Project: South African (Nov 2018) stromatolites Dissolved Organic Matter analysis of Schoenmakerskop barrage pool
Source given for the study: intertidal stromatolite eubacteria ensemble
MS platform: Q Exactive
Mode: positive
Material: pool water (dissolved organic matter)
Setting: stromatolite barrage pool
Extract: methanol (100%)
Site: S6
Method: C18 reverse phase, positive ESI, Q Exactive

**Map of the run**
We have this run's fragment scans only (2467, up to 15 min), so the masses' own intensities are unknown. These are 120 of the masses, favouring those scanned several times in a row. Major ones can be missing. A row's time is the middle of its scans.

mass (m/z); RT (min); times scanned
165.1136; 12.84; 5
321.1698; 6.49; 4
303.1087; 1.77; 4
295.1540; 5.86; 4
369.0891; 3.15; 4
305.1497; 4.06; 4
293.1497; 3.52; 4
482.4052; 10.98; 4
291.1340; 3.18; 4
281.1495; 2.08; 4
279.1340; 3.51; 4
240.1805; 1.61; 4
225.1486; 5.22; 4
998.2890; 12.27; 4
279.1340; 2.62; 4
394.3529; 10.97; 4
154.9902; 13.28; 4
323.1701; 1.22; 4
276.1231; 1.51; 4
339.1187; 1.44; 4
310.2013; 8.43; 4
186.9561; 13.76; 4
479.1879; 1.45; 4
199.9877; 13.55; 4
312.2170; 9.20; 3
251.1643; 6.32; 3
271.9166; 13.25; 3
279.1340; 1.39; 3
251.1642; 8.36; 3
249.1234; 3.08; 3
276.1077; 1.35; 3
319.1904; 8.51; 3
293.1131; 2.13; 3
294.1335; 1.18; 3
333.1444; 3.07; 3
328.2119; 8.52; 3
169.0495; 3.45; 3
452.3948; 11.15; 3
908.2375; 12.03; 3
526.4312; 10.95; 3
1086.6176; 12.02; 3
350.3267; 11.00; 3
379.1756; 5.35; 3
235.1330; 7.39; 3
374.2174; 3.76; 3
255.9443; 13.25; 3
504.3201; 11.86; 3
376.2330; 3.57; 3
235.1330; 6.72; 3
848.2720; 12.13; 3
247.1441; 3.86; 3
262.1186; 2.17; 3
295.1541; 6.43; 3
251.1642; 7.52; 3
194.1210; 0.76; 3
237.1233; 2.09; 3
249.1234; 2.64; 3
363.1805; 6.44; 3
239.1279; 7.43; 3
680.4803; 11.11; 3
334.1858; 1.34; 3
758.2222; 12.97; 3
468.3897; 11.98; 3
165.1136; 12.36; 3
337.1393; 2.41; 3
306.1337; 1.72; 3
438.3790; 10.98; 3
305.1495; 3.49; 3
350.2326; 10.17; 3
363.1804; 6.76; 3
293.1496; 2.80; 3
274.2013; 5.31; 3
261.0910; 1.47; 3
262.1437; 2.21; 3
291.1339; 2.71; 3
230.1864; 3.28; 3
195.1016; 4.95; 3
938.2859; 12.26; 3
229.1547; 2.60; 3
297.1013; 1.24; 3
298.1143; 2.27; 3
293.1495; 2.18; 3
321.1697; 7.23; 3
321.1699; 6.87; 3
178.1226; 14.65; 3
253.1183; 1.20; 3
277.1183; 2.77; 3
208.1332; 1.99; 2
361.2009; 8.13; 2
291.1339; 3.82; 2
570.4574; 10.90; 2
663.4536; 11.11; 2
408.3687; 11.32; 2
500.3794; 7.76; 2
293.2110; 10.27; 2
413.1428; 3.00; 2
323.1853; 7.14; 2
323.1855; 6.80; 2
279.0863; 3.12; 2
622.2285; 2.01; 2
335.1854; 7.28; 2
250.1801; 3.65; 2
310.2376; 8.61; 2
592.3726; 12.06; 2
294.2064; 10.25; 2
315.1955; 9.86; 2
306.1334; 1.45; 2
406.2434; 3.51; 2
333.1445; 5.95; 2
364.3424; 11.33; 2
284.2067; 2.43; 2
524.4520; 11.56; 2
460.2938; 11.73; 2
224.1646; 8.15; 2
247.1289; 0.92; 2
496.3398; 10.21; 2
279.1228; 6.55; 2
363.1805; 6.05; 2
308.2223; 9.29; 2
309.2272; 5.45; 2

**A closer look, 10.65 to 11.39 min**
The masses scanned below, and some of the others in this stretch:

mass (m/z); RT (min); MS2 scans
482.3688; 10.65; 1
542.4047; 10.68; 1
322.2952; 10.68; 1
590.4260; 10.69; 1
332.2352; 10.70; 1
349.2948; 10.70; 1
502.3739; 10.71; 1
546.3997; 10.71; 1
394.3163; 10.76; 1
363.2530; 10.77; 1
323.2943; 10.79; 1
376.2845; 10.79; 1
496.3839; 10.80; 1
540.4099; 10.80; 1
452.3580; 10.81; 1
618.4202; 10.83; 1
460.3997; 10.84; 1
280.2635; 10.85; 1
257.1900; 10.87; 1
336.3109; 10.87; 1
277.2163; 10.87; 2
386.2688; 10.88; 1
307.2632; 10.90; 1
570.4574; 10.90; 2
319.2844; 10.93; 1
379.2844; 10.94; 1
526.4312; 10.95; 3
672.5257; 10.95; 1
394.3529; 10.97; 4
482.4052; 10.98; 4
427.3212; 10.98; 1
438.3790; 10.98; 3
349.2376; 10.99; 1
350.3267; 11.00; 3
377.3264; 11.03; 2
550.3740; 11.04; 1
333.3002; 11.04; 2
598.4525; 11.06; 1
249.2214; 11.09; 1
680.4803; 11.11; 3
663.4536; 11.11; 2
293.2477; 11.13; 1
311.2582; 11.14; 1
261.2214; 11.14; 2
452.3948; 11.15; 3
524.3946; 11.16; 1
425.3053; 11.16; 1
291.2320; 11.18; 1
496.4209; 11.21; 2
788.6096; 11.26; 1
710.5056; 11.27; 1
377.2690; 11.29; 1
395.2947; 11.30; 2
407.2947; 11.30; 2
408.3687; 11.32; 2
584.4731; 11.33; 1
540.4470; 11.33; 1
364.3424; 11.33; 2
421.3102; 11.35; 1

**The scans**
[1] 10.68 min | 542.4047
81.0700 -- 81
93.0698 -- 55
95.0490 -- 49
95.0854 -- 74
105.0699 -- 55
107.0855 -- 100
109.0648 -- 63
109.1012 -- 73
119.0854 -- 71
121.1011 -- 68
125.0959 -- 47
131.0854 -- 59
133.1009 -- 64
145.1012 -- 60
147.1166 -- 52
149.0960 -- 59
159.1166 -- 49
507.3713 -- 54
Best ion formula, uncertain: C30H56NO7+. Estimated probability 0.57.
Annotated peaks: 159.1166 C12H15+; 149.0960 C10H13O+; 147.1166 C11H15+; 145.1012 C11H13+; 131.0854 C10H11+; 125.0959 C8H13O+; 119.0854 C9H11+; 109.1012 C8H13+; 109.0648 C7H9O+; 107.0855 C8H11+; 105.0699 C8H9+; 95.0854 C7H11+; 95.0490 C6H7O+; 93.0698 C7H9+; 81.0700 C6H9+

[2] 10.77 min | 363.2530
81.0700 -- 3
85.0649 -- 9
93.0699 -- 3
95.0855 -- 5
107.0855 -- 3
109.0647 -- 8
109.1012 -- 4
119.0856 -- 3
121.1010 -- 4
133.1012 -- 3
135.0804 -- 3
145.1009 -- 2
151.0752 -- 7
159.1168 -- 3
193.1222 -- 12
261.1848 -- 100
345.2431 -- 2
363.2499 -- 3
The ion is C22H35O4+. Estimated probability 1.00.
Annotated peaks: 363.2499 C22H35O4+ (precursor); 261.1848 C17H25O2+; 193.1222 C12H17O2+; 151.0752 C9H11O2+; 109.0647 C7H9O+; 95.0855 C7H11+; 85.0649 C5H9O+

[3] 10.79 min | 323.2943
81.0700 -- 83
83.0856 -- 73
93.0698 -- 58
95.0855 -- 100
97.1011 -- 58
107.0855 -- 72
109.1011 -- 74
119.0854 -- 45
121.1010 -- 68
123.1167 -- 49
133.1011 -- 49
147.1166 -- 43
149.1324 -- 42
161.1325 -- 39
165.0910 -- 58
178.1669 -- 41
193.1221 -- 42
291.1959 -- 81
The ion is C21H39O2+. Estimated probability 0.99.
Annotated peaks: 161.1325 C12H17+; 149.1324 C11H17+; 147.1166 C11H15+; 123.1167 C9H15+; 119.0854 C9H11+; 109.1011 C8H13+; 107.0855 C8H11+; 97.1011 C7H13+; 95.0855 C7H11+; 93.0698 C7H9+; 83.0856 C6H11+; 81.0700 C6H9+

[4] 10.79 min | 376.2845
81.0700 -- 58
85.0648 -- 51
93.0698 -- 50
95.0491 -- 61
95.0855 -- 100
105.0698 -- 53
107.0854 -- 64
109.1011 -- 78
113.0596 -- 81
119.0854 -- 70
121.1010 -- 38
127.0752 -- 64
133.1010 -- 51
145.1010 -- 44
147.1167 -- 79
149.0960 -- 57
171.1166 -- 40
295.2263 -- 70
Likely formula C23H34O3 ([M+NH4]+, ion C23H38NO3+). Estimated probability 0.87.
Annotated peaks: 295.2263 C18H31O3+; 171.1166 C13H15+; 149.0960 C10H13O+; 147.1167 C11H15+; 145.1010 C11H13+; 127.0752 C7H11O2+; 119.0854 C9H11+; 113.0596 C6H9O2+; 109.1011 C8H13+; 107.0854 C8H11+; 105.0698 C8H9+; 95.0855 C7H11+; 95.0491 C6H7O+; 93.0698 C7H9+; 85.0648 C5H9O+; 81.0700 C6H9+

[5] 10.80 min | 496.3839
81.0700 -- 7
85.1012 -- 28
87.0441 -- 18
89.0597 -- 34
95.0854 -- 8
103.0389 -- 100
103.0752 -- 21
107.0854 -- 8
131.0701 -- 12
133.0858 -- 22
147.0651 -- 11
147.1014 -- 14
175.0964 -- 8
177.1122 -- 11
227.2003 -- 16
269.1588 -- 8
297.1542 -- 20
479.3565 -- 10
Likely formula C25H50O8 ([M+NH4]+, ion C25H54NO8+). Estimated probability 0.98. Class: Carboxylic acids and derivatives.
Ranked candidates for C25H50O8 [M+NH4]+: CCCCCCCCCCCCCOCCOCCOCCOCCOCCOCC(=O)O 28%; other 72%
Annotated peaks: 479.3565 C25H51O8+; 297.1542 C12H25O8+; 269.1588 C11H25O7+; 227.2003 C14H27O2+; 177.1122 C8H17O4+; 175.0964 C8H15O4+; 147.1014 C7H15O3+; 147.0651 C6H11O4+; 131.0701 C6H11O3+; 107.0854 C8H11+; 103.0752 C5H11O2+; 103.0389 C4H7O3+; 95.0854 C7H11+; 89.0597 C4H9O2+; 87.0441 C4H7O2+; 85.1012 C6H13+; 81.0700 C6H9+

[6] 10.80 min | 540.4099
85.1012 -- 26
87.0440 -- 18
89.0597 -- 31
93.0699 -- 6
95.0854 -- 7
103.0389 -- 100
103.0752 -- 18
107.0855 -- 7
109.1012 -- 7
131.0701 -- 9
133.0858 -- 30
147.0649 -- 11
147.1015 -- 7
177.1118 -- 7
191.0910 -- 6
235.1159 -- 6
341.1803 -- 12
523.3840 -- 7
Likely formula C27H54O9 ([M+NH4]+, ion C27H58NO9+). Estimated probability 0.90. Class: Carboxylic acids and derivatives.
Ranked candidates for C27H54O9 [M+NH4]+: CCCCCCCCCCCCCOCCOCCOCCOCCOCCOCCOCC(=O)O 13%; other 87%
Annotated peaks: 523.3840 C27H55O9+; 341.1803 C14H29O9+; 191.0910 C8H15O5+; 177.1118 C8H17O4+; 147.1015 C7H15O3+; 147.0649 C6H11O4+; 131.0701 C6H11O3+; 109.1012 C8H13+; 107.0855 C8H11+; 103.0752 C5H11O2+; 103.0389 C4H7O3+; 95.0854 C7H11+; 93.0699 C7H9+; 89.0597 C4H9O2+; 87.0440 C4H7O2+; 85.1012 C6H13+

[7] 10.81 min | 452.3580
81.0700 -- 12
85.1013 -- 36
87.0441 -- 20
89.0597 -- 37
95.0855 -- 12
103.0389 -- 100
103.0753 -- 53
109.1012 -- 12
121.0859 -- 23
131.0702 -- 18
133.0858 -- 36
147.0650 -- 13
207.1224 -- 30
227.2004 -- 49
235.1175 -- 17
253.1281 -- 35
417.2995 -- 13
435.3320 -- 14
Likely formula C23H46O7 ([M+NH4]+, ion C23H50NO7+). Estimated probability 0.95.
Ranked candidates for C23H46O7 [M+NH4]+: CCCCCCCCCCCCCOC(=O)COCCOCCOCCOCCO 42%; CCCCCCCCCCCCCOCCOCCOCCOCCOCC(=O)O 5%; other 53%
Annotated peaks: 435.3320 C23H47O7+; 253.1281 C10H21O7+; 235.1175 C10H19O6+; 227.2004 C14H27O2+; 207.1224 C9H19O5+; 147.0650 C6H11O4+; 131.0702 C6H11O3+; 109.1012 C8H13+; 103.0753 C5H11O2+; 103.0389 C4H7O3+; 95.0855 C7H11+; 89.0597 C4H9O2+; 87.0441 C4H7O2+; 85.1013 C6H13+; 81.0700 C6H9+

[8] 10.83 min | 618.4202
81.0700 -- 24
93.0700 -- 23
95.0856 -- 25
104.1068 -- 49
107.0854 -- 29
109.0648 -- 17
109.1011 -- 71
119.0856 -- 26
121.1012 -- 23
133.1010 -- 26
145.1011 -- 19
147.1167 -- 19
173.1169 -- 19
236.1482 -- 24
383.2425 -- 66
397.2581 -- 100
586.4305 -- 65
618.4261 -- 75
By mass alone: 173.1169 C9H17O3+, 147.1167 C11H15+, 145.1011 C11H13+, 119.0856 C9H11+, 109.1011 C8H13+, 109.0648 C7H9O+, 107.0854 C8H11+, 104.1068 C5H14NO+, 95.0856 C7H11+, 93.0700 C7H9+, 81.0700 C6H9+. Often a marker: 104.1068 (choline); isomers are possible. Candidate ion formulas, none certain: C32H60NO10+ 0.40. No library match.

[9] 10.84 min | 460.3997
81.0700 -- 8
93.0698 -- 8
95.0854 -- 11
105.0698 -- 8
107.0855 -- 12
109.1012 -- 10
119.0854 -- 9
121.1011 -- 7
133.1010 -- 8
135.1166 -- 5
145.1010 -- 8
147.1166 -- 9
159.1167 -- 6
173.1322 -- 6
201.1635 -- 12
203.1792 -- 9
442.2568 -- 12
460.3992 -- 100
By mass alone: 173.1322 C13H17+, 159.1167 C12H15+, 147.1166 C11H15+, 145.1010 C11H13+, 135.1166 C10H15+, 119.0854 C9H11+, 109.1012 C8H13+, 107.0855 C8H11+, 105.0698 C8H9+, 95.0854 C7H11+, 93.0698 C7H9+, 81.0700 C6H9+. No confident formula. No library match.

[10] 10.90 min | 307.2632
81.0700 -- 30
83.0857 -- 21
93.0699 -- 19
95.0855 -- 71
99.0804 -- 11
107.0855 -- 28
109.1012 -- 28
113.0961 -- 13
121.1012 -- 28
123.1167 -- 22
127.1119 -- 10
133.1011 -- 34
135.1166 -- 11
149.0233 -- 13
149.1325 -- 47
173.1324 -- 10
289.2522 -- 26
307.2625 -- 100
Likely formula C20H34O2 ([M+H]+, ion C20H35O2+). Estimated probability 0.84.
Annotated peaks: 307.2625 C20H35O2+ (precursor); 289.2522 C20H33O+; 149.1325 C11H17+; 135.1166 C10H15+; 127.1119 C8H15O+; 123.1167 C9H15+; 113.0961 C7H13O+; 109.1012 C8H13+; 107.0855 C8H11+; 99.0804 C6H11O+; 95.0855 C7H11+; 93.0699 C7H9+; 83.0857 C6H11+; 81.0700 C6H9+

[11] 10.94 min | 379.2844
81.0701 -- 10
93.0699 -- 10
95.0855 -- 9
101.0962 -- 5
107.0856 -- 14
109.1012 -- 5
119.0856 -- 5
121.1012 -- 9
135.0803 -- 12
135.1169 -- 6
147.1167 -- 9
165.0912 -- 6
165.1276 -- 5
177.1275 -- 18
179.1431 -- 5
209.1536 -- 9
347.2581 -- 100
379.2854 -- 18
The ion is C23H39O4+. Estimated probability 0.99.
Annotated peaks: 379.2854 C23H39O4+ (precursor); 347.2581 C22H35O3+; 209.1536 C13H21O2+; 179.1431 C12H19O+; 177.1275 C12H17O+; 165.1276 C11H17O+; 165.0912 C10H13O2+; 147.1167 C11H15+; 135.1169 C10H15+; 119.0856 C9H11+; 109.1012 C8H13+; 107.0856 C8H11+; 101.0962 C6H13O+; 95.0855 C7H11+; 93.0699 C7H9+; 81.0701 C6H9+

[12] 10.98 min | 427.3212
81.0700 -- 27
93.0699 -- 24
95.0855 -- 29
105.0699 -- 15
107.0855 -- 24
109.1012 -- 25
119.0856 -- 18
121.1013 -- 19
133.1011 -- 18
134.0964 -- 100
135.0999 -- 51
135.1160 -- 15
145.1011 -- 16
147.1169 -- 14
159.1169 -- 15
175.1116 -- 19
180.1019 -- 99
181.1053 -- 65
By mass alone: 159.1169 C12H15+, 147.1169 C11H15+, 145.1011 C11H13+, 134.0964 C9H12N+, 119.0856 C9H11+, 109.1012 C8H13+, 107.0855 C8H11+, 105.0699 C8H9+, 95.0855 C7H11+, 93.0699 C7H9+, 81.0700 C6H9+. No confident formula. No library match.

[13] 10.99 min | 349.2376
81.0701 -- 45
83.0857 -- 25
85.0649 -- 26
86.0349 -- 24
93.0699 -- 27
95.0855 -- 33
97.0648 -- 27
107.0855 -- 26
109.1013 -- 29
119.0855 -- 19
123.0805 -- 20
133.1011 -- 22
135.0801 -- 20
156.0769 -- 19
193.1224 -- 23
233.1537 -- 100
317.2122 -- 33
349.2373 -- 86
The ion is C21H33O4+. Estimated probability 1.00.
Annotated peaks: 349.2373 C21H33O4+ (precursor); 233.1537 C15H21O2+; 193.1224 C12H17O2+; 119.0855 C9H11+; 109.1013 C8H13+; 107.0855 C8H11+; 97.0648 C6H9O+; 95.0855 C7H11+; 93.0699 C7H9+; 85.0649 C5H9O+; 83.0857 C6H11+; 81.0701 C6H9+

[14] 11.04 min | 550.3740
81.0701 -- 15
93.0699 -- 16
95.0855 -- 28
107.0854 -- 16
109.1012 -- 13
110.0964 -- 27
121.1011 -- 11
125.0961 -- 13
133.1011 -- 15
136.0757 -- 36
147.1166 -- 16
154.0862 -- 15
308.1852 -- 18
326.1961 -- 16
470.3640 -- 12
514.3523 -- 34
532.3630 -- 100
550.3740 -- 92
Best ion formula, uncertain: C31H52NO7+. Estimated probability 0.88.
Annotated peaks: 550.3740 C31H52NO7+ (precursor); 532.3630 C31H50NO6+; 514.3523 C31H48NO5+; 470.3640 C30H48NO3+; 326.1961 C17H28NO5+; 308.1852 C17H26NO4+; 154.0862 C8H12NO2+; 147.1166 C11H15+; 136.0757 C8H10NO+; 125.0961 C8H13O+; 110.0964 C7H12N+; 109.1012 C8H13+; 107.0854 C8H11+; 95.0855 C7H11+; 93.0699 C7H9+; 81.0701 C6H9+

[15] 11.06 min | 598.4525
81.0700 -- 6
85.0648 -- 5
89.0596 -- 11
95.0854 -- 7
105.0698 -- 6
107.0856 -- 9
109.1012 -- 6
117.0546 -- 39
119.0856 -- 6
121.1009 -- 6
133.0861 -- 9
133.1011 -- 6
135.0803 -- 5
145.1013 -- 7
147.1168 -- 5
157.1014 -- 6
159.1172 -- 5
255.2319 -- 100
Likely formula C30H60O10 ([M+NH4]+, ion C30H64NO10+). Estimated probability 0.95.
Ranked candidates for C30H60O10 [M+NH4]+: CCCCCCCCCCCCCC(=O)OCCOCCOCCOCCOCCOCCOCCOCCO 27%; other 73%
Annotated peaks: 255.2319 C16H31O2+; 159.1172 C12H15+; 157.1014 C12H13+; 147.1168 C11H15+; 145.1013 C11H13+; 119.0856 C9H11+; 117.0546 C5H9O3+; 109.1012 C8H13+; 107.0856 C8H11+; 105.0698 C8H9+; 95.0854 C7H11+; 89.0596 C4H9O2+; 85.0648 C5H9O+; 81.0700 C6H9+

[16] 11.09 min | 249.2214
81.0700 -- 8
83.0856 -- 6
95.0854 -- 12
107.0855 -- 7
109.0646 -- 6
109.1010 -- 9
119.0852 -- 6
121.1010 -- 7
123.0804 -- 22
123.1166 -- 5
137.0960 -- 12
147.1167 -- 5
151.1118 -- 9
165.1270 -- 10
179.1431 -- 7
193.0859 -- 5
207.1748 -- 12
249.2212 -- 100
Likely formula C17H28O ([M+H]+, ion C17H29O+). Estimated probability 0.79.
Annotated peaks: 249.2212 C17H29O+ (precursor); 207.1748 C14H23O+; 179.1431 C12H19O+; 165.1270 C11H17O+; 151.1118 C10H15O+; 147.1167 C11H15+; 137.0960 C9H13O+; 123.1166 C9H15+; 119.0852 C9H11+; 109.1010 C8H13+; 109.0646 C7H9O+; 107.0855 C8H11+; 95.0854 C7H11+; 83.0856 C6H11+; 81.0700 C6H9+

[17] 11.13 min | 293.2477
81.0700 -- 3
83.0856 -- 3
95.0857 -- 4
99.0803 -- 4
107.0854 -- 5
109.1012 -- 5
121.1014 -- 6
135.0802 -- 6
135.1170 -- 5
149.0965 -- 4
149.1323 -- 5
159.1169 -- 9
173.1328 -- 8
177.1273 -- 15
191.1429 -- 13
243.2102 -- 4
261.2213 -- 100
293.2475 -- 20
The ion is C19H33O2+. Estimated probability 1.00.
Annotated peaks: 293.2475 C19H33O2+ (precursor); 261.2213 C18H29O+; 191.1429 C13H19O+; 177.1273 C12H17O+; 159.1169 C12H15+; 149.1323 C11H17+; 135.1170 C10H15+; 109.1012 C8H13+; 107.0854 C8H11+; 95.0857 C7H11+

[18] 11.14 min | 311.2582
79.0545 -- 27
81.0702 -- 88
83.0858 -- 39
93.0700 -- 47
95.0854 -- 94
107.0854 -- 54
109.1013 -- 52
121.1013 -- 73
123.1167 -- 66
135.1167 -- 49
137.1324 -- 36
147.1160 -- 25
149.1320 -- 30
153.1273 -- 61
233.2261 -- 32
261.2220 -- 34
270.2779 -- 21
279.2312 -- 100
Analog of FA 16:1 methyl ester; mass difference +42.0106, +C2H2O. (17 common, 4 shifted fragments) That gives C19H34O3 ([M+H]+). The link is tentative.
Annotated peaks: 279.2312 C18H31O2+; 261.2220 C18H29O+; 153.1273 C10H17O+; 149.1320 C11H17+; 137.1324 C10H17+; 135.1167 C10H15+; 123.1167 C9H15+; 109.1013 C8H13+; 107.0854 C8H11+; 95.0854 C7H11+; 93.0700 C7H9+; 83.0858 C6H11+; 81.0702 C6H9+

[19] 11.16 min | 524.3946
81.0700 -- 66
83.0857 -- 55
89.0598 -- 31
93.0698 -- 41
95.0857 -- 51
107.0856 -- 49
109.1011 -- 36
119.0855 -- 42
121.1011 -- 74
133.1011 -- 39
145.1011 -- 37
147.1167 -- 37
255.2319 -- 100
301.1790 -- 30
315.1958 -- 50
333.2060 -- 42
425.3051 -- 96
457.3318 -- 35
Likely formula C30H50O6 ([M+NH4]+, ion C30H54NO6+). Estimated probability 0.96.
Annotated peaks: 457.3318 C29H45O4+; 425.3051 C28H41O3+; 255.2319 C16H31O2+; 147.1167 C11H15+; 145.1011 C11H13+; 119.0855 C9H11+; 109.1011 C8H13+; 107.0856 C8H11+; 95.0857 C7H11+; 93.0698 C7H9+; 83.0857 C6H11+; 81.0700 C6H9+

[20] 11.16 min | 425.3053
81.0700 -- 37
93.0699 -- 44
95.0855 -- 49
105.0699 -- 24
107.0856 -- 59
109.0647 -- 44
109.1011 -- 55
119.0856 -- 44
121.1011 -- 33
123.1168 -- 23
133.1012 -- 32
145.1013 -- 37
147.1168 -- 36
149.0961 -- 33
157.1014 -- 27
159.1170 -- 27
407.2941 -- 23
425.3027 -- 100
The ion is C28H41O3+. Estimated probability 1.00.
Annotated peaks: 425.3027 C28H41O3+ (precursor); 407.2941 C28H39O2+; 159.1170 C12H15+; 157.1014 C12H13+; 149.0961 C10H13O+; 147.1168 C11H15+; 145.1013 C11H13+; 123.1168 C9H15+; 119.0856 C9H11+; 109.1011 C8H13+; 109.0647 C7H9O+; 107.0856 C8H11+; 105.0699 C8H9+; 95.0855 C7H11+; 93.0699 C7H9+; 81.0700 C6H9+

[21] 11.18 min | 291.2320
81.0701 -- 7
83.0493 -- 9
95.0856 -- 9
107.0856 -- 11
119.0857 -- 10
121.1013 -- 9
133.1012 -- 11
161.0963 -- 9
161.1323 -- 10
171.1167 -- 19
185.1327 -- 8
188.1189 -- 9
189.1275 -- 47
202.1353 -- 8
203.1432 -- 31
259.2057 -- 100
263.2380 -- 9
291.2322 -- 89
The ion is C19H31O2+. Estimated probability 1.00.
Annotated peaks: 291.2322 C19H31O2+ (precursor); 259.2057 C18H27O+; 203.1432 C14H19O+; 189.1275 C13H17O+; 161.1323 C12H17+; 161.0963 C11H13O+; 119.0857 C9H11+; 107.0856 C8H11+; 95.0856 C7H11+; 83.0493 C5H7O+; 81.0701 C6H9+

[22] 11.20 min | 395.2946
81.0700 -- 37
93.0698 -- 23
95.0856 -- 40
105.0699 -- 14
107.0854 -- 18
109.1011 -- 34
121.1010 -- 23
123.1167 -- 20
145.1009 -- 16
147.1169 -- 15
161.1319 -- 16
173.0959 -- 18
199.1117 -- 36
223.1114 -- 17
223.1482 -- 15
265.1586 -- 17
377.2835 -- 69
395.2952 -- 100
The ion is C27H39O2+. Estimated probability 1.00. Class: Steroids and steroid derivatives.
Ranked candidates for C27H42O4 [M+H-2H2O]+: 3beta,5alpha,9alpha-trihydroxycholesta-7,14-dien-6-one, CC(C)CCCC(C)C1CC=C2C3=CC(=O)C4(O)CC(O)CCC4(C)C3(O)CCC21C 12%; CC(C)CCCC(C)C1CCC2(O)C3=CC(=O)C4(O)CC(O)CCC4(C)C3=CCC12C (in silico) 5%; other 83%
Annotated peaks: 395.2952 C27H39O2+ (precursor); 377.2835 C27H37O+; 265.1586 C19H21O+; 223.1482 C17H19+; 223.1114 C16H15O+; 199.1117 C14H15O+; 173.0959 C12H13O+; 161.1319 C12H17+; 147.1169 C11H15+; 145.1009 C11H13+; 123.1167 C9H15+; 109.1011 C8H13+; 107.0854 C8H11+; 105.0699 C8H9+; 95.0856 C7H11+; 93.0698 C7H9+; 81.0700 C6H9+

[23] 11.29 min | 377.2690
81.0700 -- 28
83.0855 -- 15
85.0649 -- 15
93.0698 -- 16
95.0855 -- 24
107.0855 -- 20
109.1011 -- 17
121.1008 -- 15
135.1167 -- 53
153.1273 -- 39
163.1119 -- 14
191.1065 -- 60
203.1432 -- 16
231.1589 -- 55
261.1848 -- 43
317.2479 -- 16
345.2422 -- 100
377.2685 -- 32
The ion is C23H37O4+. Estimated probability 0.98.
Annotated peaks: 377.2685 C23H37O4+ (precursor); 345.2422 C22H33O3+; 317.2479 C21H33O2+; 261.1848 C17H25O2+; 231.1589 C12H23O4+; 203.1432 C14H19O+; 191.1065 C12H15O2+; 163.1119 C11H15O+; 153.1273 C10H17O+; 135.1167 C10H15+; 109.1011 C8H13+; 107.0855 C8H11+; 95.0855 C7H11+; 93.0698 C7H9+; 85.0649 C5H9O+; 83.0855 C6H11+; 81.0700 C6H9+

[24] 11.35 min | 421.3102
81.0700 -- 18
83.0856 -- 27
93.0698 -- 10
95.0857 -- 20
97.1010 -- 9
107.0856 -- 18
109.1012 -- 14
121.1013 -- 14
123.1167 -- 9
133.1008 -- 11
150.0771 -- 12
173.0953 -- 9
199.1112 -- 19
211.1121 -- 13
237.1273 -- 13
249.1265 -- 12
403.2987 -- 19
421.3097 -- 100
The ion is C29H41O2+. Estimated probability 0.94.
Annotated peaks: 421.3097 C29H41O2+ (precursor); 403.2987 C29H39O+; 249.1265 C18H17O+; 237.1273 C17H17O+; 211.1121 C15H15O+; 199.1112 C14H15O+; 173.0953 C12H13O+; 123.1167 C9H15+; 109.1012 C8H13+; 107.0856 C8H11+; 97.1010 C7H13+; 95.0857 C7H11+; 93.0698 C7H9+; 83.0856 C6H11+; 81.0700 C6H9+

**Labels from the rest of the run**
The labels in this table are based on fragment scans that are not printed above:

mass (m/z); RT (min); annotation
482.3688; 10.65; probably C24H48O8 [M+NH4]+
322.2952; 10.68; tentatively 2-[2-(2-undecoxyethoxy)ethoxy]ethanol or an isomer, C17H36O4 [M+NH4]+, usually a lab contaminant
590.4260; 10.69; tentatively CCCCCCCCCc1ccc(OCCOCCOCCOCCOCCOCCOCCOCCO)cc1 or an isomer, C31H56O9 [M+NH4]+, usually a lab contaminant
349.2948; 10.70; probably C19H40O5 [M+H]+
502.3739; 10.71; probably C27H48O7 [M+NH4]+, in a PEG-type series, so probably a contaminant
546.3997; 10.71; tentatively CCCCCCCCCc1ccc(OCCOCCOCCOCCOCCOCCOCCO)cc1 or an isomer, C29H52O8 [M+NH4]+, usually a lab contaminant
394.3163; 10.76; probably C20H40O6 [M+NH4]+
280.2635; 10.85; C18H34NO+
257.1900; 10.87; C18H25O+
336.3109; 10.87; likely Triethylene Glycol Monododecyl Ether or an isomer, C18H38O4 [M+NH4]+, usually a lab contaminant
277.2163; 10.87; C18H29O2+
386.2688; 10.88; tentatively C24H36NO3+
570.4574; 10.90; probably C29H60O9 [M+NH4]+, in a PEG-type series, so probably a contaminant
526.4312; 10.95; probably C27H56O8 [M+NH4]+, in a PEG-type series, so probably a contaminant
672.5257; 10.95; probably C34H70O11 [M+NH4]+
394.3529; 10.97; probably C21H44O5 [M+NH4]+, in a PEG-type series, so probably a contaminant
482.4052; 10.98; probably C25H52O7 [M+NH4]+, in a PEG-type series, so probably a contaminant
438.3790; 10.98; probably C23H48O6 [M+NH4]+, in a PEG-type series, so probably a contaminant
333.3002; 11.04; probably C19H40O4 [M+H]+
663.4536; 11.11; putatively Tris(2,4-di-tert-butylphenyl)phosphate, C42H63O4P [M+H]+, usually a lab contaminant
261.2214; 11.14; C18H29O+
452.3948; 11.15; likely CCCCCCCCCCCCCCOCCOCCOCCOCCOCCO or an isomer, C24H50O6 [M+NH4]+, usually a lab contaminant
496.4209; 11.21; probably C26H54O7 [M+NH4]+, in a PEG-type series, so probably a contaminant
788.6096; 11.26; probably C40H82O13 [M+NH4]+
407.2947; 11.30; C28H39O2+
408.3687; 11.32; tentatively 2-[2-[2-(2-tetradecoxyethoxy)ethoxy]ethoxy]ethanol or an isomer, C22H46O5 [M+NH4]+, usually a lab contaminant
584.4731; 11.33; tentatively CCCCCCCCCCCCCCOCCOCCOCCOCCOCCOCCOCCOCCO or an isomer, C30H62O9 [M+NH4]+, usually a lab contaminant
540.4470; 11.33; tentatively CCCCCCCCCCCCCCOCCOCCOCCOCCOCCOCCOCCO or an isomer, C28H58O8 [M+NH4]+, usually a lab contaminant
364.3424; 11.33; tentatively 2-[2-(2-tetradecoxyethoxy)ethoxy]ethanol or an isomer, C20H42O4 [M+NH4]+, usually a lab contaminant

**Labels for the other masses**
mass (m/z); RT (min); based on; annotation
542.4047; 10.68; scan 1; tentatively C30H56NO7+
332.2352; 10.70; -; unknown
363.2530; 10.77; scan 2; C22H35O4+
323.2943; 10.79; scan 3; C21H39O2+
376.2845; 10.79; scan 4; probably C23H34O3 [M+NH4]+
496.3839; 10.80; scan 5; probably C25H50O8 [M+NH4]+
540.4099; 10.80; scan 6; probably C27H54O9 [M+NH4]+
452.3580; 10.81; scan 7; probably C23H46O7 [M+NH4]+
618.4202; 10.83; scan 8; unknown
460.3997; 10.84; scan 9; unknown
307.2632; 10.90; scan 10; probably C20H34O2 [M+H]+
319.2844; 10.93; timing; probably [M+H]+ of the molecule that gives 336.3109 (likely Triethylene Glycol Monododecyl Ether or an isomer), usually a lab contaminant
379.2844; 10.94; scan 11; C23H39O4+
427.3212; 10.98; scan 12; unknown
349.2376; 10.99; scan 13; C21H33O4+
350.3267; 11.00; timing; probably [M+NH4]+ of the molecule that gives 333.3002 (C19H40O4)
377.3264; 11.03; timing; probably [M+H]+ of the molecule that gives 394.3529 (C21H44O5), in a PEG-type series, so probably a contaminant
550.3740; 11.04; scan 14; tentatively C31H52NO7+
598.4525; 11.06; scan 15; probably C30H60O10 [M+NH4]+
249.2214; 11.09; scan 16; probably C17H28O [M+H]+
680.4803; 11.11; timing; probably [M+NH4]+ of the molecule that gives 663.4536 (putatively Tris(2,4-di-tert-butylphenyl)phosphate), usually a lab contaminant
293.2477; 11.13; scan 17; C19H33O2+
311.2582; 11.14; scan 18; probably C19H34O3 [M+H]+
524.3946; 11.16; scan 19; probably C30H50O6 [M+NH4]+
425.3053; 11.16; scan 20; C28H41O3+
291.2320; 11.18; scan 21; C19H31O2+
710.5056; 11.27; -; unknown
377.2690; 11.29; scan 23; C23H37O4+
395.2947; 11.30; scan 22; C27H39O2+
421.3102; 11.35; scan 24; C29H41O2+

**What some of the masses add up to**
- At 10.87 min, 2 masses probably come from one molecule, likely Triethylene Glycol Monododecyl Ether or an isomer (C18H38O4), usually a lab contaminant: 336.3109 [M+NH4]+ and 319.2844 [M+H]+.
- At 10.97 min, 2 masses probably come from one molecule, C21H44O5, in a PEG-type series, so probably a contaminant: 394.3529 [M+NH4]+ and 377.3264 [M+H]+.
- At 11.04 min, 2 masses probably come from one molecule, C19H40O4: 333.3002 [M+H]+ and 350.3267 [M+NH4]+.
- At 11.11 min, 2 masses probably come from one molecule, putatively Tris(2,4-di-tert-butylphenyl)phosphate (C42H63O4P), usually a lab contaminant: 663.4536 [M+H]+ and 680.4803 [M+NH4]+.